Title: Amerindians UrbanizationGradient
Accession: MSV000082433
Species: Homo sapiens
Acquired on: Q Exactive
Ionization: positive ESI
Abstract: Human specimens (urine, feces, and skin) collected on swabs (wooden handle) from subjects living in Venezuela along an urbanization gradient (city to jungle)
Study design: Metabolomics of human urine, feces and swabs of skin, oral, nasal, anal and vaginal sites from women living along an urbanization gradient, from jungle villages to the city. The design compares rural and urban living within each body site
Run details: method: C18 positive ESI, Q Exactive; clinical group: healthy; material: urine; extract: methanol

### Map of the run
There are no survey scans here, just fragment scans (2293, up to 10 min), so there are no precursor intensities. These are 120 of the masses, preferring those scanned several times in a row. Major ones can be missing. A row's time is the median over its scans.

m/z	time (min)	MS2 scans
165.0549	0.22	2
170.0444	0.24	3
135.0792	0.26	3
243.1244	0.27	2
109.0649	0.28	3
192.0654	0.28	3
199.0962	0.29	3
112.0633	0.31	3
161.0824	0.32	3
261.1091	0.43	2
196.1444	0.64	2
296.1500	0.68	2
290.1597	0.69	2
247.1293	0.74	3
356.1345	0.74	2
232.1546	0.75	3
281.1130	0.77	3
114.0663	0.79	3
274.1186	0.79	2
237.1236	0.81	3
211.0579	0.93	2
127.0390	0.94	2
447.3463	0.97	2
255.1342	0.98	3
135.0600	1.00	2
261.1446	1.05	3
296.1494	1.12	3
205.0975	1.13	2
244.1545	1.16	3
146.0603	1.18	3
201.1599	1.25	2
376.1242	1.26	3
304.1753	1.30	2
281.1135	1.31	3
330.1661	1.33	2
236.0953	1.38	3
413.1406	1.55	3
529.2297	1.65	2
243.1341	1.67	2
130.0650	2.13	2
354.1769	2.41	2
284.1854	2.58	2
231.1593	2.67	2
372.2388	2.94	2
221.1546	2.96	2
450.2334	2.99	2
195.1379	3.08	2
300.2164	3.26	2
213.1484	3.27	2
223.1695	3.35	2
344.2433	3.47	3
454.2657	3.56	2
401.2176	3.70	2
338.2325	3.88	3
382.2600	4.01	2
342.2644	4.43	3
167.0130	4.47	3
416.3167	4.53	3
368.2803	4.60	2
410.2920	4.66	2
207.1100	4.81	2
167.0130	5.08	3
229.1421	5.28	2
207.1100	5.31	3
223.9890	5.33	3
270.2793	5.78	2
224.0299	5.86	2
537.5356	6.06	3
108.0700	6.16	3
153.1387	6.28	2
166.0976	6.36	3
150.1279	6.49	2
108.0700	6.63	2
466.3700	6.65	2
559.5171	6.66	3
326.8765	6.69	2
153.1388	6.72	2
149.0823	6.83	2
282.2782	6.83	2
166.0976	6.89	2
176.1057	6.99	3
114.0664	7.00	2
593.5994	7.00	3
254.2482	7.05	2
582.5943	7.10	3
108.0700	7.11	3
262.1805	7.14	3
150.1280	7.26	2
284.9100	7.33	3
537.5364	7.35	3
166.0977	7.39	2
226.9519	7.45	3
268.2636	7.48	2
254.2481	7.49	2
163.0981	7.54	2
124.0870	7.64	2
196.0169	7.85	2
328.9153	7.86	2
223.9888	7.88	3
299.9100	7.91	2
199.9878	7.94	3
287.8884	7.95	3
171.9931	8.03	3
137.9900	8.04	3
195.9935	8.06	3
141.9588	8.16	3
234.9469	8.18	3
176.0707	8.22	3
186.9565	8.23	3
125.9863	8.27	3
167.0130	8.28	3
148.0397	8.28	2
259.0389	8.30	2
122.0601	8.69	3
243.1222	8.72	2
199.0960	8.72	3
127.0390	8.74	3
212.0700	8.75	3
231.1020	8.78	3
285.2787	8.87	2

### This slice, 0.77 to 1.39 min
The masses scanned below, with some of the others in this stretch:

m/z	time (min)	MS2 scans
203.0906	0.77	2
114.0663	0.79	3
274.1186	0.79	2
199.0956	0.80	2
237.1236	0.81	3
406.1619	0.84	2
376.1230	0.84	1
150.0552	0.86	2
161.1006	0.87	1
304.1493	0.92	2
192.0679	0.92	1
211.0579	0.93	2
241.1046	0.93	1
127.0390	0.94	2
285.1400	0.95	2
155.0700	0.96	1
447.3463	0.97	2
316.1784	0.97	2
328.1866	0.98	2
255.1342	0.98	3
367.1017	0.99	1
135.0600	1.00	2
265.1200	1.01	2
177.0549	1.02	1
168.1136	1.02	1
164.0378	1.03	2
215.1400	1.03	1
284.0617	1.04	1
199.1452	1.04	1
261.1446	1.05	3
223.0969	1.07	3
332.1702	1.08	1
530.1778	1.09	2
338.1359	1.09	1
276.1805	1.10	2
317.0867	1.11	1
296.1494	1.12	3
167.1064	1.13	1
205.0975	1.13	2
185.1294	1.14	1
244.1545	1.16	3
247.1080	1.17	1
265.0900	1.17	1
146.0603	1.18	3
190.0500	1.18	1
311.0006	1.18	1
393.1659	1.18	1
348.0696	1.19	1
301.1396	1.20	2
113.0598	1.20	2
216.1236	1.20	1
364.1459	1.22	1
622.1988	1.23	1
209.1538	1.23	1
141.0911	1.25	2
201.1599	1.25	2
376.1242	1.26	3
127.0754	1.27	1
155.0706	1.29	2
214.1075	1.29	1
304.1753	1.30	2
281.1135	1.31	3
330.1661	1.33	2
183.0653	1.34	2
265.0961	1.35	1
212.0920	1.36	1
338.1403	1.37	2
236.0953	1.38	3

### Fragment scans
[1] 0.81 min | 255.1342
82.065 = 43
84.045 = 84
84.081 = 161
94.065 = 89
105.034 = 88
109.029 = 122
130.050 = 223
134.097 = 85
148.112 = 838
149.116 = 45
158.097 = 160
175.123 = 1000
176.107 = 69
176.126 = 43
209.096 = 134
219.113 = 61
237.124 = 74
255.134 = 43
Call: C12H19N2O4+; most likely C12H18N2O4 as [M+H]+. No structure assigned. (p = 0.95). Likely class: Carboxylic acids and derivatives.
Peaks: m/z 255.134 precursor; m/z 237.124 C12H17N2O3+ (H2O lost); m/z 219.113 C12H15N2O2+ (2 H2O lost); m/z 176.107 C11H14NO+ (CH5NO3 lost); m/z 175.123 C11H15N2+ (CH4O4 lost); m/z 158.097 C11H12N+; m/z 148.112 C10H14N+; m/z 134.097 C9H12N+; m/z 130.050 C5H8NO3+; m/z 109.029 C6H5O2+; m/z 105.034 C7H5O+; m/z 94.065 C6H8N+; m/z 84.081 C5H10N+; m/z 84.045 C4H6NO+; m/z 82.065 C5H8N+
Chance of each structure for C12H18N2O4 [M+H]+: 20% pyrraline, NC(CCCCn1c(C=O)ccc1CO)C(=O)O; 3% CCC=CC=CC(=O)NC(CCC(N)=O)C(=O)O (in silico); 77% something else

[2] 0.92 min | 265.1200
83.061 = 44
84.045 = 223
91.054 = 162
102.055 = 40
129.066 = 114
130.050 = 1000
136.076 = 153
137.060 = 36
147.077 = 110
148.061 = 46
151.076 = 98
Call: [M+H]+ of Phenylacetylglutamine (C13H16N2O4); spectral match. NC(=O)CCC(NC(=O)Cc1ccccc1)C(=O)O Stereochemistry is not determined. (Carboxylic acids and derivatives).
Peaks: m/z 147.077 C5H11N2O3+ (*NC(CCC(N)=O)C(=O)O); m/z 136.076 C8H10NO+ (*NC(=O)Cc1ccccc1); m/z 130.050 C5H8NO3+ (*C(CCC(N)=O)C(=O)O); m/z 129.066 C5H9N2O2+; m/z 102.055 C4H8NO2+; m/z 91.054 C7H7+ benzyl/tropylium; m/z 84.045 C4H6NO+; m/z 83.061 C4H7N2+

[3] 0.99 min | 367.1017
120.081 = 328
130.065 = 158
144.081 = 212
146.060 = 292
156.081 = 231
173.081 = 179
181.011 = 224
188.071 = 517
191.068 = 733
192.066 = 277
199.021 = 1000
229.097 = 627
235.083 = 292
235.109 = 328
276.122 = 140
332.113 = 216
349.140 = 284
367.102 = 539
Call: By mass alone: 156.081 C11H10N+, 144.081 C10H10N+, 130.065 C9H8N+, 120.081 C8H10N+.

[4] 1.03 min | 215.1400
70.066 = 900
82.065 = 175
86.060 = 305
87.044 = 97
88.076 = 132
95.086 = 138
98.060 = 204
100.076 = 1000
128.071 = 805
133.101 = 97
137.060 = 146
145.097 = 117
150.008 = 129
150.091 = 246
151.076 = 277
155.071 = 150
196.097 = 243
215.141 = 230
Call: C10H19N2O3+; most likely C10H18N2O3 as [M+H]+. No structure assigned. (p = 0.76).
Peaks: m/z 215.141 precursor; m/z 155.071 C8H11O3+ (C2H8N2 lost); m/z 151.076 C9H11O2+; m/z 150.091 C9H12NO+; m/z 145.097 C6H13N2O2+ (C4H6O lost); m/z 137.060 C8H9O2+; m/z 128.071 C6H10NO2+ (C4H9NO lost); m/z 100.076 C5H10NO+; m/z 98.060 C5H8NO+; m/z 95.086 C7H11+; m/z 88.076 C4H10NO+; m/z 87.044 C4H7O2+; m/z 86.060 C4H8NO+; m/z 82.065 C5H8N+; m/z 70.066 C4H8N+

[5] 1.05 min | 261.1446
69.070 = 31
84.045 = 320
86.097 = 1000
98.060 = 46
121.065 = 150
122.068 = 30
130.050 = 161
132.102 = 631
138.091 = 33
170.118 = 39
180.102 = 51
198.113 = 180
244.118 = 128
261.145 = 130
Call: C11H20N2O5, seen as [M+H]+. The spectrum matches gamma-Glutamylleucine, CC(C)CC(N=C(O)CCC(N)C(=O)O)C(=O)O (MSI level 2). Isomers are not excluded. Compound class: Organic acids and derivatives / Carboxylic acids and derivatives.
Peaks: m/z 261.145 precursor; m/z 244.118 C11H18NO5+ (NH3 lost); m/z 198.113 C10H16NO3+ (CH5NO2 lost); m/z 170.118 C9H16NO2+ (C2H5NO3 lost); m/z 132.102 C6H14NO2+; m/z 130.050 C5H8NO3+; m/z 86.097 C5H12N+; m/z 84.045 C4H6NO+

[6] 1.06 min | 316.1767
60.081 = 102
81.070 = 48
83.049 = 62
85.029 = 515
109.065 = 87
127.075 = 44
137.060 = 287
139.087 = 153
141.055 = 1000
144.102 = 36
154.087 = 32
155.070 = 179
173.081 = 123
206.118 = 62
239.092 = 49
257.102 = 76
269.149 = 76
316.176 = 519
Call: Level 3: CAR 8:2;O2 | C15H25NO6 | [M+H]+. Only the carbons, unsaturation and extra oxygens of the chain are known.
Peaks: m/z 316.176 precursor; m/z 257.102 C12H17O6+ (C3H9N lost); m/z 239.092 C12H15O5+; m/z 206.118 C12H16NO2+; m/z 173.081 C8H13O4+; m/z 155.070 C8H11O3+; m/z 141.055 C7H9O3+; m/z 137.060 C8H9O2+; m/z 127.075 C7H11O2+; m/z 109.065 C7H9O+; m/z 85.029 C4H5O2+; m/z 83.049 C5H7O+; m/z 81.070 C6H9+; m/z 60.081 C3H10N+

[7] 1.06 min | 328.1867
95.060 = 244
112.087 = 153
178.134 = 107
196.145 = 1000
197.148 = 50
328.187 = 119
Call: C15H26N3O5+; most likely C15H25N3O5 as [M+H]+. No structure assigned. (p = 0.83).
Peaks: m/z 328.187 precursor; m/z 196.145 C10H18N3O+; m/z 178.134 C10H16N3+; m/z 112.087 C5H10N3+; m/z 95.060 C5H7N2+

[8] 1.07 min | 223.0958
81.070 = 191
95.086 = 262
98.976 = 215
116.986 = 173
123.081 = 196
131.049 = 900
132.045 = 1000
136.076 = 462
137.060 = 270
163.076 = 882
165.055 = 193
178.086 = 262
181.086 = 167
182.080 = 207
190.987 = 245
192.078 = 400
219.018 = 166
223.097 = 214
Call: Mass differences fit C2H2O to 181.086, C2H4O2 to 163.076. By mass alone: 123.081 C8H11O+, 95.086 C7H11+, 81.070 C6H9+.

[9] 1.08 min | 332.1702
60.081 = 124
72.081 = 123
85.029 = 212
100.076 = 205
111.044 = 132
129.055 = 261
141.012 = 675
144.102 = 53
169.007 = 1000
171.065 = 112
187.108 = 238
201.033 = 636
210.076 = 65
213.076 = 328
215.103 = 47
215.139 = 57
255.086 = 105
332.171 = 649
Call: Best ion formula, uncertain: C15H26NO7+. Much of the strong signal is not assigned to this ion.

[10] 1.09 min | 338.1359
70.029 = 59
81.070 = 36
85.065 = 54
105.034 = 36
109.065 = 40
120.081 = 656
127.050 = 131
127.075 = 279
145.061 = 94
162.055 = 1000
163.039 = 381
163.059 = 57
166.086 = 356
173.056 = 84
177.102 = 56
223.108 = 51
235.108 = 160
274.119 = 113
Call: Tentatively Asp-Gly-Phe, NC(CC(=O)O)C(=O)NCC(=O)NC(Cc1ccccc1)C(=O)O or a related isomer (C15H19N3O6, [M+H]+). (p = 0.52).
Peaks: m/z 274.119 C14H16N3O3+ (CH2O2 + H2O lost); m/z 235.108 C12H15N2O3+; m/z 223.108 C11H15N2O3+; m/z 177.102 C10H13N2O+; m/z 173.056 C6H9N2O4+; m/z 166.086 C9H12NO2+; m/z 163.039 C9H7O3+; m/z 162.055 C9H8NO2+; m/z 145.061 C5H9N2O3+; m/z 127.075 C7H11O2+; m/z 127.050 C5H7N2O2+; m/z 120.081 C8H10N+; m/z 85.065 C5H9O+; m/z 70.029 C3H4NO+
Chance of each structure for C15H19N3O6 [M+H]+: 14% Asp-Gly-Phe, NC(CC(=O)O)C(=O)NCC(=O)NC(Cc1ccccc1)C(=O)O; 3% Gly-Asp-Phe, NCC(=O)NC(CC(=O)O)C(=O)NC(Cc1ccccc1)C(=O)O; 83% something else

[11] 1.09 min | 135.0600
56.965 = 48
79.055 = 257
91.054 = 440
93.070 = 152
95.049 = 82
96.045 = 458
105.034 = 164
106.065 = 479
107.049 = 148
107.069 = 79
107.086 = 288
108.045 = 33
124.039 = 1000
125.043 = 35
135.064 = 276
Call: No confident match or formula.

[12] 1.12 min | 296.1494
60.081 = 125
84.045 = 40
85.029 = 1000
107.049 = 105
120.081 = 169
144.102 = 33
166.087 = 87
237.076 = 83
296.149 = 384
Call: C15H22NO5+; most likely C15H21NO5 as [M+H]+. No structure assigned. (p = 0.76).
Peaks: m/z 296.149 precursor; m/z 237.076 C12H13O5+ (C3H9N lost); m/z 166.087 C9H12NO2+; m/z 120.081 C8H10N+; m/z 107.049 C7H7O+; m/z 85.029 C4H5O2+; m/z 84.045 C4H6NO+; m/z 60.081 C3H10N+
Chance of each structure for C15H21NO5 [M+H]+: 25% 4-hydroxyphenylacetoylcarnitine, C[N+](C)(C)CC(CC(=O)[O-])OC(=O)Cc1ccc(O)cc1; 3% C[N+](C)(C)CC(CC(=O)[O-])OC(=O)Cc1cccc(O)c1 (in silico); 72% something else

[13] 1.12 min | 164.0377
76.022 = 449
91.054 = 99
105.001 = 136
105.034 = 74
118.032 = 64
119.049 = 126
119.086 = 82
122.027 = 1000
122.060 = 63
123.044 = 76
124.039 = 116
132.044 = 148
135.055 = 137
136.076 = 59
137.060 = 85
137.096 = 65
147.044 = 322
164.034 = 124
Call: Tentatively N-acetyl-l-cysteine, CC(=O)NC(CS)C(=O)O or a related isomer (C5H9NO3S, [M+H]+). (p = 0.69). Likely class: Carboxylic acids and derivatives.
Peaks: m/z 122.027 C3H8NO2S+ (C2H2O lost); m/z 118.032 C4H8NOS+ (CH2O2 lost); m/z 105.001 C3H5O2S+ (C2H5NO lost); m/z 76.022 C2H6NS+ (C3H4O3 lost)
Chance of each structure for C5H9NO3S [M+H]+: 41% N-acetyl-l-cysteine, CC(=O)NC(CS)C(=O)O; 59% something else

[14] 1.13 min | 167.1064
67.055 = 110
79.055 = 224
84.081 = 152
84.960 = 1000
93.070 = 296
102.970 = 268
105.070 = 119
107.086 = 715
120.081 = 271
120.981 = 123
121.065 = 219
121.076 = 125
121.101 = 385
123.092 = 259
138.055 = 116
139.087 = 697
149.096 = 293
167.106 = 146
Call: Mass differences fit H2O to 149.096, CH2O2 to 121.101, C2H6O to 121.065, C2H4O2 to 107.086. By mass alone: 149.096 C10H13O+, 123.092 C7H11N2+, 121.101 C9H13+, 121.076 C7H9N2+, 120.081 C8H10N+, 107.086 C8H11+, 105.070 C8H9+, 93.070 C7H9+, 79.055 C6H7+, 67.055 C5H7+.

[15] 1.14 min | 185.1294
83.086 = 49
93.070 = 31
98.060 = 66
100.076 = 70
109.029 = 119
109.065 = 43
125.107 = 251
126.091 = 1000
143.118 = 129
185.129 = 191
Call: C9H17N2O2+; most likely C9H16N2O2 as [M+H]+. No structure assigned. (p = 0.81).
Peaks: m/z 185.129 precursor; m/z 143.118 C7H15N2O+ (C2H2O lost); m/z 126.091 C7H12NO+ (C2H5NO lost); m/z 125.107 C7H13N2+ (C2H4O2 lost); m/z 109.065 C7H9O+ (C2H8N2O lost); m/z 100.076 C5H10NO+ (C4H7NO lost); m/z 98.060 C5H8NO+ (C4H9NO lost); m/z 83.086 C6H11+
Chance of each structure for C9H16N2O2 [M+H]+: 35% N-[3-(2-oxopyrrolidin-1-yl)propyl]acetamide, CC(=O)NCCCN1CCCC1=O; 65% something else

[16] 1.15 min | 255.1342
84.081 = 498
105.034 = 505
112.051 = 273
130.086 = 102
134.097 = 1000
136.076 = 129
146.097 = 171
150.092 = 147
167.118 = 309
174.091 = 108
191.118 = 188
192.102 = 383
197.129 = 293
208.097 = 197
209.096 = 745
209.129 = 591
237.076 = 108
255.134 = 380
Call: Best ion formula, uncertain: C12H19N2O4+. (p = 0.70).
Peaks: m/z 255.134 precursor; m/z 209.129 C11H17N2O2+ (CH2O2 lost); m/z 208.097 C11H14NO3+ (CH5NO lost); m/z 197.129 C10H17N2O2+ (C2H2O2 lost); m/z 192.102 C11H14NO2+ (CH5NO2 lost); m/z 191.118 C11H15N2O+ (CH2O2 + H2O lost); m/z 174.091 C11H12NO+; m/z 167.118 C9H15N2O+ (C3H4O3 lost); m/z 150.092 C9H12NO+; m/z 146.097 C10H12N+; m/z 136.076 C8H10NO+; m/z 134.097 C9H12N+; m/z 130.086 C6H12NO2+; m/z 105.034 C7H5O+; m/z 84.081 C5H10N+

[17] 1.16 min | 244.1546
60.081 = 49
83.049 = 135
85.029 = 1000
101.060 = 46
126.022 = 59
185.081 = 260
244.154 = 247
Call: The ion is C12H22NO4+. (p = 1.00). Likely class: Fatty Acyls.
Peaks: m/z 244.154 precursor; m/z 185.081 C9H13O4+ (C3H9N lost); m/z 101.060 C5H9O2+; m/z 85.029 C4H5O2+; m/z 83.049 C5H7O+; m/z 60.081 C3H10N+

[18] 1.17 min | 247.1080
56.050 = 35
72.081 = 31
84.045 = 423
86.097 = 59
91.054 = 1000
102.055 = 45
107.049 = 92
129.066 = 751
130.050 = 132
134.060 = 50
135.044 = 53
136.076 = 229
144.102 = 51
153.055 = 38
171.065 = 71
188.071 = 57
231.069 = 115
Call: Level 3: C13H14N2O3 | [M+H]+ | Antineoplaston A10 or isomer | O=C1CCC(NC(=O)Cc2ccccc2)C(=O)N1.
Peaks: m/z 136.076 C8H10NO+; m/z 129.066 C5H9N2O2+; m/z 91.054 C7H7+; m/z 84.045 C4H6NO+; m/z 56.050 C3H6N+

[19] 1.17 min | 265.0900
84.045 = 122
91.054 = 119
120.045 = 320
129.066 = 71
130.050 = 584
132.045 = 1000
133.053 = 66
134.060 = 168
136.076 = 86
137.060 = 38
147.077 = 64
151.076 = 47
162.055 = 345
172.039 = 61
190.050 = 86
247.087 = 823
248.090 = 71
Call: By mass alone: 147.077 C5H11N2O3+, 130.050 C5H8NO3+, 129.066 C5H9N2O2+, 91.054 C7H7+, 84.045 C4H6NO+.

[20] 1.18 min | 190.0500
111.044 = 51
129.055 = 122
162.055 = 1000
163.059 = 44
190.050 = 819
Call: Likely Kynurenic acid, O=C(O)c1cc(=O)c2ccccc2[nH]1 (C10H7NO3, [M+H]+). (p = 0.76).
Peaks: m/z 190.050 precursor; m/z 162.055 C9H8NO2+ (CO lost)
Chance of each structure for C10H7NO3 [M+H]+: 76% Kynurenic acid, O=C(O)c1cc(=O)c2ccccc2[nH]1; 24% something else

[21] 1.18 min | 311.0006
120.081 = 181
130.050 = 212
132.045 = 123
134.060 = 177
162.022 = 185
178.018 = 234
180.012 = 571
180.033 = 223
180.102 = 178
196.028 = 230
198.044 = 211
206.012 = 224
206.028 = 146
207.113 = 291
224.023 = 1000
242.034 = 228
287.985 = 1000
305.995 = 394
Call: Not annotated.

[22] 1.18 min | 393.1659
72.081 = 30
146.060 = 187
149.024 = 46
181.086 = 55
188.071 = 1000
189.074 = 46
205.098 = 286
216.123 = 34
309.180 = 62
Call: Tentative formulas, best first: C19H25N2O7+ 0.58. If right, neutral C19H24N2O7, [M+H]+. If C19H25N2O7+: fragments: 309.180 C16H25N2O4+, 205.098 C11H13N2O2+, 188.071 C11H10NO2+, 181.086 C10H13O3+, 149.024 C8H5O3+, 146.060 C9H8NO+.

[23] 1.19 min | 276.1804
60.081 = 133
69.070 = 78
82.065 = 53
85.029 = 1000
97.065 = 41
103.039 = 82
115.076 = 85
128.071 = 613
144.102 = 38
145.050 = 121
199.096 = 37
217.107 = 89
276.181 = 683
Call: Level 3: CAR 6:0;O | C13H25NO5 | [M+H]+.
Peaks: m/z 276.181 precursor; m/z 217.107 C10H17O5+ (C3H9N lost); m/z 145.050 C6H9O4+; m/z 128.071 C6H10NO2+; m/z 115.076 C6H11O2+; m/z 103.039 C4H7O3+; m/z 97.065 C6H9O+; m/z 85.029 C4H5O2+; m/z 82.065 C5H8N+; m/z 69.070 C5H9+; m/z 60.081 C3H10N+

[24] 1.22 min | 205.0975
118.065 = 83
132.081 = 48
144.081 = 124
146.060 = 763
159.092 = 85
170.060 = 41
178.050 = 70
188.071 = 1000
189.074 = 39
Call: Level 2: Tryptophan | C11H12N2O2 | [M+H]+ | NC(Cc1c[nH]c2ccccc12)C(=O)O Alternative with the same formula: O=C(O)CNCc1c[nH]c2ccccc12. Class: Organoheterocyclic compounds / Indoles and derivatives.
Peaks: m/z 188.071 C11H10NO2+ (NH3 lost); m/z 170.060 C11H8NO+ (H2O + NH3 lost); m/z 159.092 C10H11N2+ (CH2O2 lost); m/z 146.060 C9H8NO+ (C2H5NO lost); m/z 144.081 C10H10N+ (CH3NO2 lost); m/z 132.081 C9H10N+ (C2H3NO2 lost); m/z 118.065 C8H8N+ (C3H5NO2 lost)

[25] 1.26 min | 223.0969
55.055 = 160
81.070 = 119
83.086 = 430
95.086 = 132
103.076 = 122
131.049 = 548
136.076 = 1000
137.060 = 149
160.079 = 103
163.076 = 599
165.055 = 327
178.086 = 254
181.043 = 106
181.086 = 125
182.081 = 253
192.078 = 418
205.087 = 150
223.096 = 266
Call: C12H15O4+; most likely C12H14O4 as [M+H]+. No structure assigned. (p = 0.91).
Peaks: m/z 223.096 precursor; m/z 205.087 C12H13O3+ (H2O lost); m/z 192.078 C11H12O3+•; m/z 181.086 C10H13O3+ (C2H2O lost); m/z 165.055 C9H9O3+ (C3H6O lost); m/z 163.076 C10H11O2+ (C2H4O2 lost); m/z 137.060 C8H9O2+ (C4H6O2 lost); m/z 131.049 C9H7O+ (C3H8O3 lost); m/z 103.076 C5H11O2+; m/z 95.086 C7H11+; m/z 83.086 C6H11+; m/z 81.070 C6H9+; m/z 55.055 C4H7+

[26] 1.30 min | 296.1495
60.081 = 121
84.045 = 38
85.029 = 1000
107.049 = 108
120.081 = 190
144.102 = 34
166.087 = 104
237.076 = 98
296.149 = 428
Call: C15H22NO5+; most likely C15H21NO5 as [M+H]+. No structure assigned. (p = 0.76).
Peaks: m/z 296.149 precursor; m/z 237.076 C12H13O5+ (C3H9N lost); m/z 166.087 C9H12NO2+; m/z 120.081 C8H10N+; m/z 107.049 C7H7O+; m/z 85.029 C4H5O2+; m/z 60.081 C3H10N+
Chance of each structure for C15H21NO5 [M+H]+: 25% 4-hydroxyphenylacetoylcarnitine, C[N+](C)(C)CC(CC(=O)[O-])OC(=O)Cc1ccc(O)cc1; 3% C[N+](C)(C)CC(CC(=O)[O-])OC(=O)Cc1cccc(O)c1 (in silico); 72% something else

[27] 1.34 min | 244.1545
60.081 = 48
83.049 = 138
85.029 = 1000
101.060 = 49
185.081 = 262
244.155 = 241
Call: The ion is C12H22NO4+. (p = 1.00). Likely class: Fatty Acyls.
Peaks: m/z 244.155 precursor; m/z 185.081 C9H13O4+ (C3H9N lost); m/z 101.060 C5H9O2+; m/z 85.029 C4H5O2+; m/z 83.049 C5H7O+; m/z 60.081 C3H10N+

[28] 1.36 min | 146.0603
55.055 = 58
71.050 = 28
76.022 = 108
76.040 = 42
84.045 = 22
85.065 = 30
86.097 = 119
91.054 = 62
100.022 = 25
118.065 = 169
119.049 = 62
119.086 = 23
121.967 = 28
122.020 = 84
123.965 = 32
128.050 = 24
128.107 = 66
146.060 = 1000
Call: The ion is C9H8NO+. May be an in-source fragment.

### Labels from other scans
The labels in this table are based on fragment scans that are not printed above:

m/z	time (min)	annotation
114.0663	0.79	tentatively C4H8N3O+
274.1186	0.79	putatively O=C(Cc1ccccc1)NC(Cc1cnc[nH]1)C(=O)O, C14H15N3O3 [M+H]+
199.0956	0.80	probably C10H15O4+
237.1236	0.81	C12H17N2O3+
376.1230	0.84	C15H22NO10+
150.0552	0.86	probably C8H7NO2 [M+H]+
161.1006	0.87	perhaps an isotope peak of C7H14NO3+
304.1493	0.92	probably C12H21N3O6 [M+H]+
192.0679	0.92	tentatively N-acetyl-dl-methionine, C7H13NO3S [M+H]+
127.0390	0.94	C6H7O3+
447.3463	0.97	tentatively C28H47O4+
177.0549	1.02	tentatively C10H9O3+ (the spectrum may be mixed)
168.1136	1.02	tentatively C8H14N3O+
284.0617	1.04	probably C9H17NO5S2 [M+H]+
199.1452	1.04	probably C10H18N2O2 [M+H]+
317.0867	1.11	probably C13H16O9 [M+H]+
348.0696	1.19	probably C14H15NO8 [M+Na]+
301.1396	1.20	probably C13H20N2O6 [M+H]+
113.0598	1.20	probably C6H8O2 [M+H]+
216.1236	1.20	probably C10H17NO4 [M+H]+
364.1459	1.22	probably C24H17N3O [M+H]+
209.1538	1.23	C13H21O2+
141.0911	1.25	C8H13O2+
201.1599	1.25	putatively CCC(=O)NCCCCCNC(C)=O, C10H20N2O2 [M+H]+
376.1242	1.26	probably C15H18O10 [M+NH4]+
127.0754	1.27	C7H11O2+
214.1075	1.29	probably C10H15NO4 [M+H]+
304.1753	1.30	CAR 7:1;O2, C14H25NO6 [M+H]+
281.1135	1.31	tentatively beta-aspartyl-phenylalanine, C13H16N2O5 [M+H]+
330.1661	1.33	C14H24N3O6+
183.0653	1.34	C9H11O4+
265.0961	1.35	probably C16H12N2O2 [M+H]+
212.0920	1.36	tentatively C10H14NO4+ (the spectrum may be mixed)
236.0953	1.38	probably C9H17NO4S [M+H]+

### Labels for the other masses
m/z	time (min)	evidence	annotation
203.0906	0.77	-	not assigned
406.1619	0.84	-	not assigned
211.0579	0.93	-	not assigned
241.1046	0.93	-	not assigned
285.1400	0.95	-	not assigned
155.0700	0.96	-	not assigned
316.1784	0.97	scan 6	CAR 8:2;O2, C15H25NO6 [M+H]+
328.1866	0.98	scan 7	probably C15H25N3O5 [M+H]+
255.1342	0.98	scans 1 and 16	probably C12H18N2O4 [M+H]+
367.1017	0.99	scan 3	not assigned
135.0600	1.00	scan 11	not assigned
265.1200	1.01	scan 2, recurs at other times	putatively Phenylacetylglutamine, C13H16N2O4 [M+H]+ (perhaps background, or a peak's tail)
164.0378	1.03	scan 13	tentatively N-acetyl-l-cysteine or an isomer, C5H9NO3S [M+H]+
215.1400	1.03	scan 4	probably C10H18N2O3 [M+H]+
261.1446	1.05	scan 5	putatively gamma-Glutamylleucine or an isomer, C11H20N2O5 [M+H]+
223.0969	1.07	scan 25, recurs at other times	probably C12H14O4 [M+H]+ (perhaps background, or a peak's tail)
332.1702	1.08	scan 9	tentatively C15H26NO7+ (the spectrum may be mixed)
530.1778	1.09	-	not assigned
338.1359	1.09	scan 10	tentatively Asp-Gly-Phe or an isomer, C15H19N3O6 [M+H]+
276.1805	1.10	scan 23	CAR 6:0;O, C13H25NO5 [M+H]+
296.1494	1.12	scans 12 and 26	probably C15H21NO5 [M+H]+
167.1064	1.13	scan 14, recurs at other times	not assigned (perhaps background, or a peak's tail)
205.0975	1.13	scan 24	putatively Tryptophan or an isomer, C11H12N2O2 [M+H]+
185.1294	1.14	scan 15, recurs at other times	probably C9H16N2O2 [M+H]+ (perhaps background, or a peak's tail)
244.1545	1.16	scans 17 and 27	C12H22NO4+
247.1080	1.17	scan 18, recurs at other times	tentatively Antineoplaston A10 or an isomer, C13H14N2O3 [M+H]+ (perhaps background, or a peak's tail)
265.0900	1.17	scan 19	not assigned
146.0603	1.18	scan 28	probably C9H8NO+
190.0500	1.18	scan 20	likely Kynurenic acid, C10H7NO3 [M+H]+
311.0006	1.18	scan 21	not assigned
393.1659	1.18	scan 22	not assigned
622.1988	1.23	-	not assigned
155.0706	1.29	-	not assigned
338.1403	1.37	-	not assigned